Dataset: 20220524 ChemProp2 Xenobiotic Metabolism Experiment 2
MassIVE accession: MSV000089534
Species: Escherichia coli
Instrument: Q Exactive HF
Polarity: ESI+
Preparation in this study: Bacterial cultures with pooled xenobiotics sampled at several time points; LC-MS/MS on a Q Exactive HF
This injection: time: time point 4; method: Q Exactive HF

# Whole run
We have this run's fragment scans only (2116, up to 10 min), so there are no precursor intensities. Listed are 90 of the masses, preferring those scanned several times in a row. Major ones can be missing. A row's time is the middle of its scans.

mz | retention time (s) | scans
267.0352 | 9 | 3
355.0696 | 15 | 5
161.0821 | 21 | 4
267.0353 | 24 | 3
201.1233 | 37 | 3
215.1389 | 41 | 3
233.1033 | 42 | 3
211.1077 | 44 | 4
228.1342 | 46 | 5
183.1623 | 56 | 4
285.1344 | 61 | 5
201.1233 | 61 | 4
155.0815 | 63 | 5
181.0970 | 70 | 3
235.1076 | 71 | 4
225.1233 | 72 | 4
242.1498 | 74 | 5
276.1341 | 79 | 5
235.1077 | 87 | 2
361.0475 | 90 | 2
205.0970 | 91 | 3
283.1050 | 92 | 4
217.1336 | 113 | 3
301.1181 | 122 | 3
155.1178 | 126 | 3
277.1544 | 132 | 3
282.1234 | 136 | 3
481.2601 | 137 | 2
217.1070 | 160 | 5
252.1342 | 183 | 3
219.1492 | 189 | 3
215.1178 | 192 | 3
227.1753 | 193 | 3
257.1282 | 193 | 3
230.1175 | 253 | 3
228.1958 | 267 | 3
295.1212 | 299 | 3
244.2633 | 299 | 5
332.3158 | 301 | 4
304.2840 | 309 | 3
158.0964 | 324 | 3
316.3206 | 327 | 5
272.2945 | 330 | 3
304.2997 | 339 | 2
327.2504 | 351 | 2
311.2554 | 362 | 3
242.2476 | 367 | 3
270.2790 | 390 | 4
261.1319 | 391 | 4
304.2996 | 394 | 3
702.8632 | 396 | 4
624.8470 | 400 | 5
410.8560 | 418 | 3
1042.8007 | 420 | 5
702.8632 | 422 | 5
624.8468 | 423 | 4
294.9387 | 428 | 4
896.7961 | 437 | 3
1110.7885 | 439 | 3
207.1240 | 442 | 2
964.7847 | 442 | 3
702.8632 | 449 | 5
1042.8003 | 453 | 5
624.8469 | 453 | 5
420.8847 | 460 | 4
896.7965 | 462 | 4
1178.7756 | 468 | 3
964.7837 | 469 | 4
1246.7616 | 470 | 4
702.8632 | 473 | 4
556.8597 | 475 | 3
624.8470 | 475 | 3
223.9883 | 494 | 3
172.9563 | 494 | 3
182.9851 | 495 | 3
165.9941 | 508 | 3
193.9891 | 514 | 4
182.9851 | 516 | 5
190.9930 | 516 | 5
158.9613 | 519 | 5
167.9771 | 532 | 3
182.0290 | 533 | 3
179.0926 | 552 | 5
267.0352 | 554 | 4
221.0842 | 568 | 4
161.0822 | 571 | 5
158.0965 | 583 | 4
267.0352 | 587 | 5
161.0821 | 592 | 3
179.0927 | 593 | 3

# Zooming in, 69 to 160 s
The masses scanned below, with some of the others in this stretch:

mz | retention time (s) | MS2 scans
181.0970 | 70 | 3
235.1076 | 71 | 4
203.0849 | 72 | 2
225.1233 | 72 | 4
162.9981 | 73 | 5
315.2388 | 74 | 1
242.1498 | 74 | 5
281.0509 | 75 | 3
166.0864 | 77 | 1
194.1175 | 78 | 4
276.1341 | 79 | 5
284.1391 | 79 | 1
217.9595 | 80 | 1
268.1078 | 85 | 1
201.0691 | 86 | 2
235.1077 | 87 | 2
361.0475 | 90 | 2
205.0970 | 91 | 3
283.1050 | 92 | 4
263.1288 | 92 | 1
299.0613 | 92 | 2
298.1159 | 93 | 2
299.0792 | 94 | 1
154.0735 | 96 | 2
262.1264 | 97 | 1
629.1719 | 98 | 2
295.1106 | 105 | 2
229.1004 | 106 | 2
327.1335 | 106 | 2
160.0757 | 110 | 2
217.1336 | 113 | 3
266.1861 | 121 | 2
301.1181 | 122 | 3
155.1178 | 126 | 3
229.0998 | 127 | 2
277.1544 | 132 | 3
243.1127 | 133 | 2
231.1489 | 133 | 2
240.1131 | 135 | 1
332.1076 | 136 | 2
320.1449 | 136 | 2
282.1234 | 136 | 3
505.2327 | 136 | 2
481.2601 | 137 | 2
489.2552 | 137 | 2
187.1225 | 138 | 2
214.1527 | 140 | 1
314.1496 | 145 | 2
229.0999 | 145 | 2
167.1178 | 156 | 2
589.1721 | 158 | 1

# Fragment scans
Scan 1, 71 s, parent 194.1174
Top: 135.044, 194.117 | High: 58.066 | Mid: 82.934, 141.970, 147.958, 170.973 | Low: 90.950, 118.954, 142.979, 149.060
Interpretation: Likely formula C11H15NO2 ([M+H]+, ion C11H16NO2+). A better scan would help confirm this. Estimated probability 0.85.
Annotated peaks: 58.066 C3H8N+ | 135.044 C8H7O2+ | 149.060 C9H9O2+ | 194.117 precursor

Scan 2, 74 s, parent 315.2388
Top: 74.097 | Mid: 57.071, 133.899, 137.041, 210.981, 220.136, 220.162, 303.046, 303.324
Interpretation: Low-mass fragments fit 74.097 C4H12N+. Formula candidates: C15H31N4O3+ 0.09.

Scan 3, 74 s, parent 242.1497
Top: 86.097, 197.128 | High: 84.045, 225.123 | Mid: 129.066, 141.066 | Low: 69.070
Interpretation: Tentatively CC(C)CC1NC(=O)C(CCC(N)=O)NC1=O or a related isomer (C11H19N3O3, [M+H]+). Estimated probability 0.64.
Annotated peaks: 84.045 C4H6NO+ | 86.097 C5H12N+ | 129.066 C5H9N2O2+ | 141.066 C6H9N2O2+ | 197.128 C10H17N2O2+ | 225.123 C11H17N2O3+

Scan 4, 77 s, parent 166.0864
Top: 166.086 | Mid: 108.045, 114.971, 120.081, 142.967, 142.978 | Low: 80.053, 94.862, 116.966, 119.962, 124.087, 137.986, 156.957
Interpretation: Ion formula C9H12NO2+; adduct and structure open.

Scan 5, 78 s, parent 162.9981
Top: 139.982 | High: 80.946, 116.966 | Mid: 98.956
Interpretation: Likely inorganic or metal-containing ion. Estimated probability 0.80.

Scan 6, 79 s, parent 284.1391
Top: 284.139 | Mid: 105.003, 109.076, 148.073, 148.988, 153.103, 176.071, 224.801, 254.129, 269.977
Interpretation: Likely formula C16H17N3O2 ([M+H]+, ion C16H18N3O2+). A better scan would help confirm this. Estimated probability 0.70.
Annotated peaks: 109.076 C6H9N2+ | 153.103 C8H13N2O+ | 176.071 C10H10NO2+ | 254.129 C15H16N3O+ | 284.139 precursor

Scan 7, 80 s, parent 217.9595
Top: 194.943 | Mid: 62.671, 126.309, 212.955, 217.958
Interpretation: Likely inorganic or metal-containing ion. A better scan would help confirm this. Estimated probability 0.78.

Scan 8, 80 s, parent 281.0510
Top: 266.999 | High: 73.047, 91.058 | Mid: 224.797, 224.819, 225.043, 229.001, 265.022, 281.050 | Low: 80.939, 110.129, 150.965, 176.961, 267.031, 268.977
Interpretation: Likely siloxane background ion. Estimated probability 0.95.

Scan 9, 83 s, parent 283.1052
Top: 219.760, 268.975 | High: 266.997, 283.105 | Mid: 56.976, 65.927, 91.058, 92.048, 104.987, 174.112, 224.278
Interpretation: Ion formula C14H16N2NaO3+; adduct and structure open. This ion alone may not settle the call. Much of the strong signal is not assigned to this ion.

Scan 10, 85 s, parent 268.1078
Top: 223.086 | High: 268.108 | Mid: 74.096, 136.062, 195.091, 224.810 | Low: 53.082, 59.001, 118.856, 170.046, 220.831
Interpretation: Mass differences fit CH3NO to 223.086. Formula candidates: C15H14N3O2+ 0.50. Top candidate: [M+H]+ of C15H13N3O2. Under C15H14N3O2+: assigned ions: 223.086 C14H11N2O+, 195.091 C13H11N2+.

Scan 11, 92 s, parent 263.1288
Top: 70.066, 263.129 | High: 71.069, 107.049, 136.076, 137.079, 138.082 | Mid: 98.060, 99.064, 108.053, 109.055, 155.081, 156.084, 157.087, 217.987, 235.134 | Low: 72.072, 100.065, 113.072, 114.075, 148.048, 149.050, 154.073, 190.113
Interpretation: Low-mass fragments fit 157.087 C8H13O3+, 107.049 C7H7O+, 98.060 C5H8NO+, 70.066 C4H8N+. Often a marker: 70.066 (proline immonium); isomers are possible.

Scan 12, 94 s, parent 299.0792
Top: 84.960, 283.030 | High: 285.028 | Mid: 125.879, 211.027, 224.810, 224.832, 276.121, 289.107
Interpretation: Ion formula C14H16KN2O3+; adduct and structure open. This ion alone may not settle the call.

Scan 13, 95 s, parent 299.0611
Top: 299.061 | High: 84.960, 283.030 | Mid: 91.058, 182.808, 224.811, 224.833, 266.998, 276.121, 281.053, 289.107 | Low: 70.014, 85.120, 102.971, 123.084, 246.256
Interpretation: Likely metal adduct ion. A better scan would help confirm this. Estimated probability 0.73.

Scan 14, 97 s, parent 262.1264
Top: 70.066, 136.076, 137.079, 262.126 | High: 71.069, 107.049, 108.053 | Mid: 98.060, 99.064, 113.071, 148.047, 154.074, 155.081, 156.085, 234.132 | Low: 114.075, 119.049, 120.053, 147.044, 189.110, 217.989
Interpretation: [M+H]+ of C14H16N2O3: cyclo(tyrosyl-prolyl), O=C1NC(Cc2ccc(O)cc2)C(=O)N2CCCC12, or an isomer much like it. The selected precursor is its M+1 isotope peak. Estimated probability 0.93.

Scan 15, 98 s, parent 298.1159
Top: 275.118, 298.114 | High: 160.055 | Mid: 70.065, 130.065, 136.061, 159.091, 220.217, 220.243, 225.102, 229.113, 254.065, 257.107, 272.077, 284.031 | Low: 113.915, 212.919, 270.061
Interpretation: Low-mass fragments fit 130.065 C9H8N+, 70.065 C4H8N+.

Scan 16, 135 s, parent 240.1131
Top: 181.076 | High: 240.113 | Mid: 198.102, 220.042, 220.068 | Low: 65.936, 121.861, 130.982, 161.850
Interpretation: Likely formula C14H13N3O ([M+H]+, ion C14H14N3O+). Estimated probability 0.76.
Annotated peaks: 181.076 C12H9N2+ | 198.102 C12H12N3+ | 240.113 precursor

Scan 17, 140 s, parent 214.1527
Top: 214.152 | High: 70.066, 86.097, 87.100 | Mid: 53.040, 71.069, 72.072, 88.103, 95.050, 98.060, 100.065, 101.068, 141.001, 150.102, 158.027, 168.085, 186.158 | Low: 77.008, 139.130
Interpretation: Mass differences fit CO to 186.158. Low-mass fragments fit 86.097 C5H12N+. Often a marker: 86.097 (leucine or isoleucine immonium); isomers are possible.

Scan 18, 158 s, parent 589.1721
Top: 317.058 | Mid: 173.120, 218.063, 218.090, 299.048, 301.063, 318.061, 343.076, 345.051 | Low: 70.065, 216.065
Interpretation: Formula candidates: C28H30N4NaO7S+ 0.10.

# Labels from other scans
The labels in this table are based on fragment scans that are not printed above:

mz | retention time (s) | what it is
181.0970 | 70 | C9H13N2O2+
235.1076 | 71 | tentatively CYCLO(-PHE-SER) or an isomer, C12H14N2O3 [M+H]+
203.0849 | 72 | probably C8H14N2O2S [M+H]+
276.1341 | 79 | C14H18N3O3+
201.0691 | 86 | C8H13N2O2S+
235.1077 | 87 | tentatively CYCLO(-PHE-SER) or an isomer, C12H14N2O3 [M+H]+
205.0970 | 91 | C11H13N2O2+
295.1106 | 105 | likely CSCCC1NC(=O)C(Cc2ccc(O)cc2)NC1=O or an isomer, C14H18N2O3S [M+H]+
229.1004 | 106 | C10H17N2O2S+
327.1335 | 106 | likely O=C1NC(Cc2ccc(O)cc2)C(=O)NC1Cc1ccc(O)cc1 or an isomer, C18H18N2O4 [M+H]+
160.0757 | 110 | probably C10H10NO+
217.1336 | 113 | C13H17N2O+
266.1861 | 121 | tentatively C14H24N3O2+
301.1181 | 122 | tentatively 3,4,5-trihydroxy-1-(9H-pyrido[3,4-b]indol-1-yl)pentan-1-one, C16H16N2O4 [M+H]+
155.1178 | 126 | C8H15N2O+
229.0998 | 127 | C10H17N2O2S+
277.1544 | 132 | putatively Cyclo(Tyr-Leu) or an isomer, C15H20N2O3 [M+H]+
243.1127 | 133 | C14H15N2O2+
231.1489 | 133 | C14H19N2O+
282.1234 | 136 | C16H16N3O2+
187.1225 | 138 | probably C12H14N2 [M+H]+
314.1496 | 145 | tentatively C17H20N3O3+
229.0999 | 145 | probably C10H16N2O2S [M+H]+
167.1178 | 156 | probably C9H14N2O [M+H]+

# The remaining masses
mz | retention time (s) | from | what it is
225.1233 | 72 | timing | probably [M+H-NH3]+ of the molecule that gives 242.1498 (tentatively CC(C)CC1NC(=O)C(CCC(N)=O)NC1=O or an isomer)
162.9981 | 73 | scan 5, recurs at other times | probably an inorganic or metal-containing ion (perhaps background, or a peak's tail)
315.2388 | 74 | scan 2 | unknown
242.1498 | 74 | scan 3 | tentatively CC(C)CC1NC(=O)C(CCC(N)=O)NC1=O or an isomer, C11H19N3O3 [M+H]+
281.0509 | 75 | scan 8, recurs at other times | probably a siloxane background ion (perhaps background, or a peak's tail)
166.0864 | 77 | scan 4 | probably C9H12NO2+
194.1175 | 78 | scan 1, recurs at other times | probably C11H15NO2 [M+H]+ (perhaps background, or a peak's tail)
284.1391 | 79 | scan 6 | probably C16H17N3O2 [M+H]+
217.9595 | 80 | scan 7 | probably an inorganic or metal-containing ion
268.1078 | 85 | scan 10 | unknown
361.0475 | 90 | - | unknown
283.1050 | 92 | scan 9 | probably C14H16N2NaO3+ (the spectrum may be mixed)
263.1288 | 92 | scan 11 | unknown
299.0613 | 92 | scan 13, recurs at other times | probably a metal adduct ion (perhaps background, or a peak's tail)
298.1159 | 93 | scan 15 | unknown
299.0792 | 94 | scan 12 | probably C14H16KN2O3+
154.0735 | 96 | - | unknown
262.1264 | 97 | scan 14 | perhaps an isotope peak of C14H17N2O3+
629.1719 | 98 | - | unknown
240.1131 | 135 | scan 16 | probably C14H13N3O [M+H]+
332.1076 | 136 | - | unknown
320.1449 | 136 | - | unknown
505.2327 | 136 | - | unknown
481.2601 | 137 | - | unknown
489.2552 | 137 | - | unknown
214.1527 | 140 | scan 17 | unknown
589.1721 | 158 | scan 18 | unknown

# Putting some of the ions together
- At 74 s, 2 masses probably come from one molecule, tentatively CC(C)CC1NC(=O)C(CCC(N)=O)NC1=O or an isomer (C11H19N3O3): 242.1498 [M+H]+ and 225.1233 [M+H-NH3]+.